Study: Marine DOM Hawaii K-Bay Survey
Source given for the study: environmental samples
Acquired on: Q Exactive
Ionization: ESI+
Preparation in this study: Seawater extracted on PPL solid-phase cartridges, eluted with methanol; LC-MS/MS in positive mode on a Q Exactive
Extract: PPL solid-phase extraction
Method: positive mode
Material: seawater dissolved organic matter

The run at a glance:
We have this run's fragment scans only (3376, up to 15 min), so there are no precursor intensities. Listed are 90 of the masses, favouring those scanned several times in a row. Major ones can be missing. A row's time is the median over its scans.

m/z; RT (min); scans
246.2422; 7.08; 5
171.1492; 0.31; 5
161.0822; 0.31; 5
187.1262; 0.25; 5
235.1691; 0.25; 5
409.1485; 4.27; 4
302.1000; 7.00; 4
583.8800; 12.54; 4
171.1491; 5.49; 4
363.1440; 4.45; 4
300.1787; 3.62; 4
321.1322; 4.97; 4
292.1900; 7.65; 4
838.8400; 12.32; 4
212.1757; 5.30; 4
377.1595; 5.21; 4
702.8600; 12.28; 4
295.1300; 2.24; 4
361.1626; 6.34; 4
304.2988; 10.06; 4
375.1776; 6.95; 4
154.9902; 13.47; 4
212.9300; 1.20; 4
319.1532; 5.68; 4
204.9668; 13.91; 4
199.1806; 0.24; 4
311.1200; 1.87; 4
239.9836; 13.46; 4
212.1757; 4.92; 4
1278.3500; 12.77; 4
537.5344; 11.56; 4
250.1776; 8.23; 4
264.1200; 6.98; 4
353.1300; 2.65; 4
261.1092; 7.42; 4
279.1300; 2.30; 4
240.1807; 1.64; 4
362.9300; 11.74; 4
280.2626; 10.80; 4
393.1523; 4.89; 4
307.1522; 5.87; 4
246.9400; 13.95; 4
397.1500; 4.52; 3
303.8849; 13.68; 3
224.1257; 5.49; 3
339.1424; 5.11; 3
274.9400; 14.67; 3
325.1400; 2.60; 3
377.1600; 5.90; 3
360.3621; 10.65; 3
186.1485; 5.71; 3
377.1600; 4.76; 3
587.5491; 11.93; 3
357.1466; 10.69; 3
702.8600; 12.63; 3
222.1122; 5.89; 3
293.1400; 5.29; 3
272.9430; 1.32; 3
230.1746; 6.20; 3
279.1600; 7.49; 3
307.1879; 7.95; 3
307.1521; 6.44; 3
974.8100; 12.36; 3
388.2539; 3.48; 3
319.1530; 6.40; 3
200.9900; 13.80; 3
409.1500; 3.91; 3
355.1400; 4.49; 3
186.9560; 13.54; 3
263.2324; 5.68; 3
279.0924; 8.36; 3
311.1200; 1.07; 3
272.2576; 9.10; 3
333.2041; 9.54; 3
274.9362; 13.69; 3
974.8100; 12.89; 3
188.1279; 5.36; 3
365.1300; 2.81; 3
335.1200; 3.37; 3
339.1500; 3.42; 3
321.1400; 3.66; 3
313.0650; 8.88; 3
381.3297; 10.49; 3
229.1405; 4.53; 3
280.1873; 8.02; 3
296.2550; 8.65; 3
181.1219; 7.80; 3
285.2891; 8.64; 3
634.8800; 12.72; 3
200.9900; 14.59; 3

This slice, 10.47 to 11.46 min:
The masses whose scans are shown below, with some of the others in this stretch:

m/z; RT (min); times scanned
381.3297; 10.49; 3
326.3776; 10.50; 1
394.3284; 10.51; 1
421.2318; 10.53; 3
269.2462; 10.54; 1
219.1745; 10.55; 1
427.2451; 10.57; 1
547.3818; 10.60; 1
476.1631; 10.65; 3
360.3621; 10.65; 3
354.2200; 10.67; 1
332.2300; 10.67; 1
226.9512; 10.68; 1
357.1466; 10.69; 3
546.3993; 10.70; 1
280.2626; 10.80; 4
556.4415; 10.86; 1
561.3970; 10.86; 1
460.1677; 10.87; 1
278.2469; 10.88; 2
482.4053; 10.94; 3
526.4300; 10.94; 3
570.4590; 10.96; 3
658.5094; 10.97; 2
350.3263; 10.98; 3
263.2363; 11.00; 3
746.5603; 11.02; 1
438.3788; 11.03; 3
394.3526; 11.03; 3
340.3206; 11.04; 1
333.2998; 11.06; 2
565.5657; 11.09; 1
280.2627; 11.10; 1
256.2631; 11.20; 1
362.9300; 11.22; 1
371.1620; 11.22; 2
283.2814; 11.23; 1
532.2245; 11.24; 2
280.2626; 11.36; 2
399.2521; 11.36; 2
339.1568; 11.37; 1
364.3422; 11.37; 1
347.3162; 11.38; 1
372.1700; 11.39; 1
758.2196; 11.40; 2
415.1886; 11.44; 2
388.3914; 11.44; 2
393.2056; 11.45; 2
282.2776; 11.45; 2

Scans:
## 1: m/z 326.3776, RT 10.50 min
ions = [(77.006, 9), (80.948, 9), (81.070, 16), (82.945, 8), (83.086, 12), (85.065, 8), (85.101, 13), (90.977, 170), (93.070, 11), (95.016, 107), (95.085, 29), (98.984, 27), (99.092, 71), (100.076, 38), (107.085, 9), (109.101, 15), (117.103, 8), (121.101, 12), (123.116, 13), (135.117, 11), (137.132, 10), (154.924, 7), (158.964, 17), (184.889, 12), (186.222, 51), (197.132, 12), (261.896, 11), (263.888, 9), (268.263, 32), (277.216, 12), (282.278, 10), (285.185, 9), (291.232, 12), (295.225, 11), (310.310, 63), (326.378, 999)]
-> Ion formula probably C22H48N+. This spectrum alone may not be enough to confirm it.

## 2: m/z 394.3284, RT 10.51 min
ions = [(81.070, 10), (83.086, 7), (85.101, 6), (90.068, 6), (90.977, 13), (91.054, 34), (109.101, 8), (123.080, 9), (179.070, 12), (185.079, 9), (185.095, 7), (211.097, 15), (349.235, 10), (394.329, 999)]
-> Ion formula C22H45NNaO3+; adduct and structure open. Another ion of the same compound would help confirm this. (p = 0.96).
Peak formulas, by exact mass: m/z 394.329 C22H45NNaO3+ (precursor); m/z 123.080 C8H11O+; m/z 109.101 C8H13+; m/z 91.054 C7H7+; m/z 85.101 C6H13+; m/z 83.086 C6H11+; m/z 81.070 C6H9+

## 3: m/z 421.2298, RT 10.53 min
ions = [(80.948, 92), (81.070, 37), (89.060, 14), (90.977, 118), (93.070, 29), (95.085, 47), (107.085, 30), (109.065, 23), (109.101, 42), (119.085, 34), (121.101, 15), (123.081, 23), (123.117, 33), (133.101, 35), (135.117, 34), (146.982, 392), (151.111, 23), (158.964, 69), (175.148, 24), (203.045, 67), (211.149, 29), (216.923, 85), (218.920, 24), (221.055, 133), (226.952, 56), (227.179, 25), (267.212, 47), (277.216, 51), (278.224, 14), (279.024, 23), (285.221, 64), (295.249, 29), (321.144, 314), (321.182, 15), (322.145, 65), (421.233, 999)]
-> Likely Tri(butoxyethyl)phosphate, CCCCOCCOP(=O)(OCCOCCCC)OCCOCCCC (C18H39O7P, [M+Na]+). This scan alone may not settle the call. (p = 0.72).
Peak formulas, by exact mass: m/z 421.233 C18H39NaO7P+ (precursor); m/z 321.144 C12H27NaO6P+; m/z 227.179 C17H23+; m/z 221.055 C6H15NaO5P+; m/z 211.149 C16H19+; m/z 203.045 C6H13NaO4P+; m/z 175.148 C13H19+; m/z 151.111 C10H15O+; m/z 146.982 C2H5NaO4P+; m/z 135.117 C10H15+; m/z 133.101 C10H13+; m/z 123.117 C9H15+; m/z 123.081 C8H11O+; m/z 119.085 C9H11+; m/z 109.101 C8H13+; m/z 109.065 C7H9O+; m/z 107.085 C8H11+; m/z 95.085 C7H11+; m/z 93.070 C7H9+; m/z 81.070 C6H9+
Candidates for C18H39O7P [M+Na]+, with the chance of each: 0.72 Tri(butoxyethyl)phosphate, CCCCOCCOP(=O)(OCCOCCCC)OCCOCCCC; 0.05 tris[2-(2-methylpropoxy)ethyl] phosphate, CC(C)COCCOP(=O)(OCCOCC(C)C)OCCOCC(C)C; 0.04 tris(6-hydroxyhexyl) phosphate, O=P(OCCCCCCO)(OCCCCCCO)OCCCCCCO; 0.19 none of these

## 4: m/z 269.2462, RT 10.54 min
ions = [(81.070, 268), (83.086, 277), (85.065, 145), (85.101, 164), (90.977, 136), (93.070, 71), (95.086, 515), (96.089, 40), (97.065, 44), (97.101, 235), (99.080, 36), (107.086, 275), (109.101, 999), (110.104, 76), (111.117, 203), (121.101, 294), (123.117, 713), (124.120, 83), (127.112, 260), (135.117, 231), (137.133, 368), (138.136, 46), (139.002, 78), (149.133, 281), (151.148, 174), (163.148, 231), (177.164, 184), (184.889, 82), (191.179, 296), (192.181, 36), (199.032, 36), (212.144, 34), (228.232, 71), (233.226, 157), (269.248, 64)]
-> Ion C17H33O2+, likely [M+H]+ of C17H32O2; structure open. (p = 0.83).
Peak formulas, by exact mass: m/z 269.248 C17H33O2+ (precursor); m/z 233.226 C17H29+ (loss of 2 H2O); m/z 191.179 C14H23+; m/z 151.148 C11H19+; m/z 137.133 C10H17+; m/z 135.117 C10H15+; m/z 127.112 C8H15O+; m/z 123.117 C9H15+; m/z 121.101 C9H13+; m/z 111.117 C8H15+; m/z 109.101 C8H13+; m/z 107.086 C8H11+; m/z 97.101 C7H13+; m/z 97.065 C6H9O+; m/z 95.086 C7H11+; m/z 93.070 C7H9+; m/z 85.101 C6H13+; m/z 85.065 C5H9O+; m/z 83.086 C6H11+; m/z 81.070 C6H9+

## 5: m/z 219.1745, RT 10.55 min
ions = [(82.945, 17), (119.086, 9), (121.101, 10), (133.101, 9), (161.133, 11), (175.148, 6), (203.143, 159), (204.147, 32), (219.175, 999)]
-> Ion C15H23O+, likely [M+H]+ of C15H22O; structure open. (p = 0.93).
Peak formulas, by exact mass: m/z 219.175 C15H23O+ (precursor); m/z 203.143 C14H19O+ (loss of CH4); m/z 161.133 C12H17+ (loss of C3H6O); m/z 133.101 C10H13+ (loss of C5H10O); m/z 121.101 C9H13+ (loss of C6H10O); m/z 119.086 C9H11+
Candidates for C15H22O [M+H]+, with the chance of each: 0.21 3,5-Di-tert-butylbenzaldehyde, CC(C)(C)c1cc(C=O)cc(C(C)(C)C)c1; 0.79 none of these

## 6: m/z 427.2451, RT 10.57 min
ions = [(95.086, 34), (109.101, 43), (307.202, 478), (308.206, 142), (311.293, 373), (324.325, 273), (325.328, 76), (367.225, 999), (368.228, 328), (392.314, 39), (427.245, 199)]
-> Ion C24H36NaO5+, likely [M+Na]+ of C24H36O5; structure open. (p = 0.96).
Peak formulas, by exact mass: m/z 427.245 C24H36NaO5+ (precursor); m/z 367.225 C22H32NaO3+ (loss of C2H4O2); m/z 307.202 C20H28NaO+; m/z 109.101 C8H13+
Candidates for C24H36O5 [M+Na]+, with the chance of each: 0.10 CC(=O)OC1CC2CC3(CCC4C(C)(C)C(OC(C)=O)CCC4(C)C13)C(=O)C2C; 0.03 CC(=O)OC1CC(C)=CC(=O)CC(C)C=CC2(C)CCC(C(C)(C)OC(C)=O)C12; 0.87 none of these

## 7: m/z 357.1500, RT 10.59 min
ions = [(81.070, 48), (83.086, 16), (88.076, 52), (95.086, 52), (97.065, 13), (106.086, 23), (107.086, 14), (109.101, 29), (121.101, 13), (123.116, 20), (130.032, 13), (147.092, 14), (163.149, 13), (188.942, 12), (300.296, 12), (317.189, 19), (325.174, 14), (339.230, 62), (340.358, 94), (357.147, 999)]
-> Fragments with one fitting formula: 147.092 C9H11N2+, 123.116 C9H15+, 121.101 C9H13+, 109.101 C8H13+, 107.086 C8H11+, 106.086 C4H12NO2+, 97.065 C6H9O+, 95.086 C7H11+, 88.076 C4H10NO+, 83.086 C6H11+, 81.070 C6H9+.

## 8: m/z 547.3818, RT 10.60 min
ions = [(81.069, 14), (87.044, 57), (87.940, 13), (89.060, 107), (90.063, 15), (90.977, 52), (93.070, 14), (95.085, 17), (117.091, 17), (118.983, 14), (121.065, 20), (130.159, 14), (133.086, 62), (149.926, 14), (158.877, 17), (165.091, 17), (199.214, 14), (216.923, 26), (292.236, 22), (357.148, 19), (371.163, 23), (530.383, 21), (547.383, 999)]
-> Ion C27H56NaO9+, likely [M+Na]+ of C27H56O9; structure open. (p = 0.92). Likely class: Organooxygen compounds. Another ion of the same compound would help confirm this.
Peak formulas, by exact mass: m/z 547.383 C27H56NaO9+ (precursor); m/z 165.091 C10H13O2+; m/z 133.086 C6H13O3+; m/z 121.065 C8H9O+; m/z 117.091 C6H13O2+; m/z 95.085 C7H11+; m/z 93.070 C7H9+; m/z 89.060 C4H9O2+; m/z 87.044 C4H7O2+; m/z 81.069 C6H9+

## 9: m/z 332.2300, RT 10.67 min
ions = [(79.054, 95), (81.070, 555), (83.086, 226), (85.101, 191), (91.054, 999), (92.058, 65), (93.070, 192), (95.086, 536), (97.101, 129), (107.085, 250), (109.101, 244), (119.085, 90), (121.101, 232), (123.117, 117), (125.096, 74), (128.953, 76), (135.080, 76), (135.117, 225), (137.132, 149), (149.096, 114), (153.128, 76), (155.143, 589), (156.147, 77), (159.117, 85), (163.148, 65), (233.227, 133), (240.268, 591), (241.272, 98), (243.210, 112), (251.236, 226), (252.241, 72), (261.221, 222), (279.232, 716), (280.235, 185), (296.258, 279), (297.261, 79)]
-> Ion formula probably C21H31O3+. The selected precursor is its M+1 isotope peak. (p = 0.56)

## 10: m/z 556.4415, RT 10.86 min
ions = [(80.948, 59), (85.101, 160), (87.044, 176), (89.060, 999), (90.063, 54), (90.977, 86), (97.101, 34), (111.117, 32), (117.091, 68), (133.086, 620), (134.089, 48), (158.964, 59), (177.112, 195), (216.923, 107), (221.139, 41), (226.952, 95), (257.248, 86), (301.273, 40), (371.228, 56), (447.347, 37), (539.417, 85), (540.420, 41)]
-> [M+NH4]+ of C28H58O9; a weak lead is Octaethylene glycol monododecyl ether, CCCCCCCCCCCCOCCOCCOCCOCCOCCOCCOCCOCCO or something close to it. (p = 0.57). Likely class: Organooxygen compounds.
Peak formulas, by exact mass: m/z 539.417 C28H59O9+ (loss of NH3); m/z 371.228 C16H35O9+; m/z 301.273 C18H37O3+; m/z 257.248 C16H33O2+; m/z 221.139 C10H21O5+; m/z 177.112 C8H17O4+; m/z 133.086 C6H13O3+; m/z 117.091 C6H13O2+; m/z 89.060 C4H9O2+; m/z 87.044 C4H7O2+; m/z 85.101 C6H13+

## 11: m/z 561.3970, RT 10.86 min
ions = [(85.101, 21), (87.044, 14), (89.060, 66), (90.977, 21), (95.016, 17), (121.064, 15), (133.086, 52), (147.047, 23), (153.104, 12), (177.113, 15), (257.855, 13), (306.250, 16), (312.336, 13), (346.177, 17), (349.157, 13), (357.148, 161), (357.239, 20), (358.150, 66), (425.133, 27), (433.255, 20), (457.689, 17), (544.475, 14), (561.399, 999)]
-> Comes out with scan 10, and the two masses fit one molecule, C28H58O9, as [M+NH4]+ there and [M+Na]+ here. So this ion is probably C28H58NaO9+.

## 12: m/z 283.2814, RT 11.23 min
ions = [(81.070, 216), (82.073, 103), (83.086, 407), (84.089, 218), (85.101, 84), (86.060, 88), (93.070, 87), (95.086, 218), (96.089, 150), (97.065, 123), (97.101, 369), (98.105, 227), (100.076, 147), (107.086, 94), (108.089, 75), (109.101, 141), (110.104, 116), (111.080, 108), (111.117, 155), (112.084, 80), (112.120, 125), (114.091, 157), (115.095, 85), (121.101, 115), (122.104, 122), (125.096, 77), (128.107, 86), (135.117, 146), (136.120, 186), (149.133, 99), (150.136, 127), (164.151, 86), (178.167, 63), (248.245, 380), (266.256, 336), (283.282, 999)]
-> Tentatively the lipid FA 18:1 amide (C18H35NO, [M+H]+). The selected precursor is its M+1 isotope peak. (p = 0.59)

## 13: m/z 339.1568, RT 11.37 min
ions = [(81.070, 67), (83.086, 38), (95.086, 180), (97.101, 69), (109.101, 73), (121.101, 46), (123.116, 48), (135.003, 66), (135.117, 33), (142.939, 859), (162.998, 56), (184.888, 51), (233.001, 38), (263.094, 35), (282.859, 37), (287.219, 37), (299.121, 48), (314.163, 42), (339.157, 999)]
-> Fragments with one fitting formula: 123.116 C9H15+, 121.101 C9H13+, 109.101 C8H13+, 97.101 C7H13+, 95.086 C7H11+, 81.070 C6H9+.

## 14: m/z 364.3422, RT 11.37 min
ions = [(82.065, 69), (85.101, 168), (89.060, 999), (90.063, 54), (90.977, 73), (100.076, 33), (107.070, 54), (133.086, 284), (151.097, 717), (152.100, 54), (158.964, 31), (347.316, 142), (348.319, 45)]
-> [M+NH4]+ of C20H42O4; a weak lead is 2-[2-(2-tetradecoxyethoxy)ethoxy]ethanol, CCCCCCCCCCCCCCOCCOCCOCCO or something close to it. (p = 0.61). Likely class: Organooxygen compounds.
Peak formulas, by exact mass: m/z 347.316 C20H43O4+ (loss of NH3); m/z 151.097 C6H15O4+; m/z 107.070 C4H11O3+; m/z 85.101 C6H13+

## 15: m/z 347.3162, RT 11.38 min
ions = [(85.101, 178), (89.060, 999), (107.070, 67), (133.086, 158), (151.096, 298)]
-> Elutes with scan 14, and together they fit one molecule, C20H42O4, as [M+NH4]+ there and [M+H]+ here. [M+H]+ of C20H42O4; probably 2-[2-(2-tetradecoxyethoxy)ethoxy]ethanol, CCCCCCCCCCCCCCOCCOCCOCCO or a near isomer. (p = 0.72). Likely class: Organooxygen compounds.
Peak formulas, by exact mass: m/z 151.096 C6H15O4+; m/z 107.070 C4H11O3+; m/z 85.101 C6H13+

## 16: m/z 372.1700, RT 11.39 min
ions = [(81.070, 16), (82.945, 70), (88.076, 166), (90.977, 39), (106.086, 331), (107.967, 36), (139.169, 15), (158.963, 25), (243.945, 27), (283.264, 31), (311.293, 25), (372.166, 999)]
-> Fragments with one fitting formula: 106.086 C4H12NO2+, 88.076 C4H10NO+. Formula candidates: C23H22N3O2+ 0.18.

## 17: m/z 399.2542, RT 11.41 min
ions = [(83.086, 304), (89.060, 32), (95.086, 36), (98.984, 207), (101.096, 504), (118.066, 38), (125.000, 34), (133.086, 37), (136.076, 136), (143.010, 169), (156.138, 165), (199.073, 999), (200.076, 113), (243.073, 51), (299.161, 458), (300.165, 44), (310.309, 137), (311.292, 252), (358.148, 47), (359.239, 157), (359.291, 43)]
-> Fragments with one fitting formula: 156.138 C9H18NO+, 136.076 C8H10NO+, 101.096 C6H13O+, 83.086 C6H11+.

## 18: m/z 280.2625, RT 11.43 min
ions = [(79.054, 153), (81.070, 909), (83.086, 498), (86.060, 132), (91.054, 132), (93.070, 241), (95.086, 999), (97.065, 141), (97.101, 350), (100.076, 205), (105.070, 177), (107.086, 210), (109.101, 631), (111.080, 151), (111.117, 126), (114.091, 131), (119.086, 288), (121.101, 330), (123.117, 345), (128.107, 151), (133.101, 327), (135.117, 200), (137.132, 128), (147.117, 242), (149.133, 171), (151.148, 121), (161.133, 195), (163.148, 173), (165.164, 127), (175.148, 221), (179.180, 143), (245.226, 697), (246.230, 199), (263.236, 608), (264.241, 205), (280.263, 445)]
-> Probably FA 18:2 amide, C18H33NO, as [M+H]+. (p = 0.79).
Peak formulas, by exact mass: m/z 280.263 C18H34NO+ (precursor); m/z 263.236 C18H31O+ (loss of NH3); m/z 245.226 C18H29+ (loss of H2O + NH3); m/z 179.180 C13H23+; m/z 165.164 C12H21+; m/z 163.148 C12H19+; m/z 151.148 C11H19+; m/z 149.133 C11H17+; m/z 147.117 C11H15+; m/z 137.132 C10H17+; m/z 135.117 C10H15+; m/z 133.101 C10H13+; m/z 128.107 C7H14NO+; m/z 123.117 C9H15+; m/z 121.101 C9H13+; m/z 119.086 C9H11+; m/z 114.091 C6H12NO+; m/z 111.117 C8H15+; m/z 111.080 C7H11O+; m/z 109.101 C8H13+; m/z 107.086 C8H11+; m/z 105.070 C8H9+; m/z 100.076 C5H10NO+; m/z 97.101 C7H13+; m/z 97.065 C6H9O+; m/z 95.086 C7H11+; m/z 93.070 C7H9+; m/z 91.054 C7H7+; m/z 86.060 C4H8NO+; m/z 83.086 C6H11+; m/z 81.070 C6H9+; m/z 79.054 C6H7+

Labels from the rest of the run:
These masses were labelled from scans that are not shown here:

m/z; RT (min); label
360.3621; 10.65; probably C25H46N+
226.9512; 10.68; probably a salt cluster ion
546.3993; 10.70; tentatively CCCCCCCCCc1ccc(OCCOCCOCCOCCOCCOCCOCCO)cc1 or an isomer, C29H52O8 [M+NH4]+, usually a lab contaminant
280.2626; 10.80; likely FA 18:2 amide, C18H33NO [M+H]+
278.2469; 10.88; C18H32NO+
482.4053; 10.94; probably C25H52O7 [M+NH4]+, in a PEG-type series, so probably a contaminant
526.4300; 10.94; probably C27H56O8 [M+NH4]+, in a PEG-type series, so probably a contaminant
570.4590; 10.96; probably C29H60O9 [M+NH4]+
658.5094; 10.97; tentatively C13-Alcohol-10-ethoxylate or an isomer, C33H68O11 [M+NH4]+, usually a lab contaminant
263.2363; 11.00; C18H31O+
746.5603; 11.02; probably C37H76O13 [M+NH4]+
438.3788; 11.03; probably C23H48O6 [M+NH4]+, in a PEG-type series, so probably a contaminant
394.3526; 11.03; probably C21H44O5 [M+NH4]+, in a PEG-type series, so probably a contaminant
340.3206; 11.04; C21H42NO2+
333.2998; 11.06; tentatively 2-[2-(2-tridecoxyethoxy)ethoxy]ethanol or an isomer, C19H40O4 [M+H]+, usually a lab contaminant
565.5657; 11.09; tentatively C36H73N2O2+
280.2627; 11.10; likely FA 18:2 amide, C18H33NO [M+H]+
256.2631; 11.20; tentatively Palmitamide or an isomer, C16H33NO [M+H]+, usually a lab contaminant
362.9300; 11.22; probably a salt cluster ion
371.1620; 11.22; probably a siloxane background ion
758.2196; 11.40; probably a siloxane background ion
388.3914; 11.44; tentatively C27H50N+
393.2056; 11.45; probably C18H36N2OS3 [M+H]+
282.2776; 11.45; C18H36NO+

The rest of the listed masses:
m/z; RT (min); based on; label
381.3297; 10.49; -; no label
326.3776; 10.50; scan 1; tentatively C22H48N+
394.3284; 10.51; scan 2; probably C22H45NNaO3+
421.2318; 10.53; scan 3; likely Tri(butoxyethyl)phosphate, C18H39O7P [M+Na]+, usually a lab contaminant
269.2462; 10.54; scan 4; probably C17H32O2 [M+H]+
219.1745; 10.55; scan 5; probably C15H22O [M+H]+
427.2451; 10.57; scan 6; probably C24H36O5 [M+Na]+
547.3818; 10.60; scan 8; probably C27H56O9 [M+Na]+
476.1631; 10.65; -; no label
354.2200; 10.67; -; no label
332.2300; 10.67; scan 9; perhaps an isotope peak of C21H31O3+
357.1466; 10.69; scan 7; no label
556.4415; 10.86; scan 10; tentatively Octaethylene glycol monododecyl ether or an isomer, C28H58O9 [M+NH4]+, usually a lab contaminant
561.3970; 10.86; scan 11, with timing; probably [M+Na]+ of the molecule that gives 556.4415 (tentatively Octaethylene glycol monododecyl ether or an isomer), usually a lab contaminant
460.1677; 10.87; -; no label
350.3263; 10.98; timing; probably [M+NH4]+ of the molecule that gives 333.2998 (tentatively 2-[2-(2-tridecoxyethoxy)ethoxy]ethanol or an isomer), usually a lab contaminant
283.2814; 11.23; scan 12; perhaps an isotope peak of C18H36NO+
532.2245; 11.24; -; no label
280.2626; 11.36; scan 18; likely FA 18:2 amide, C18H33NO [M+H]+
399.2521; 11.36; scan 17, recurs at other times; no label (perhaps background, or a peak's tail)
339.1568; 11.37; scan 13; no label
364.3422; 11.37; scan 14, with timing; probably [M+NH4]+ of the molecule that gives 347.3162 (likely 2-[2-(2-tetradecoxyethoxy)ethoxy]ethanol or an isomer), usually a lab contaminant
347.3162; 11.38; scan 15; likely 2-[2-(2-tetradecoxyethoxy)ethoxy]ethanol or an isomer, C20H42O4 [M+H]+, usually a lab contaminant
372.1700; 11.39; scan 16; no label
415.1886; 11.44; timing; probably [M+Na]+ of the molecule that gives 393.2056 (C18H36N2OS3)

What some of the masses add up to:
- At 10.86 min, 2 masses probably come from one molecule, tentatively Octaethylene glycol monododecyl ether or an isomer (C28H58O9), usually a lab contaminant: 556.4415 [M+NH4]+ and 561.3970 [M+Na]+.
- At 11.06 min, 2 masses probably come from one molecule, tentatively 2-[2-(2-tridecoxyethoxy)ethoxy]ethanol or an isomer (C19H40O4), usually a lab contaminant: 333.2998 [M+H]+ and 350.3263 [M+NH4]+.
- At 11.38 min, 2 masses probably come from one molecule, likely 2-[2-(2-tetradecoxyethoxy)ethoxy]ethanol or an isomer (C20H42O4), usually a lab contaminant: 347.3162 [M+H]+ and 364.3422 [M+NH4]+.
- At 11.45 min, 2 masses probably come from one molecule, C18H36N2OS3: 393.2056 [M+H]+ and 415.1886 [M+Na]+.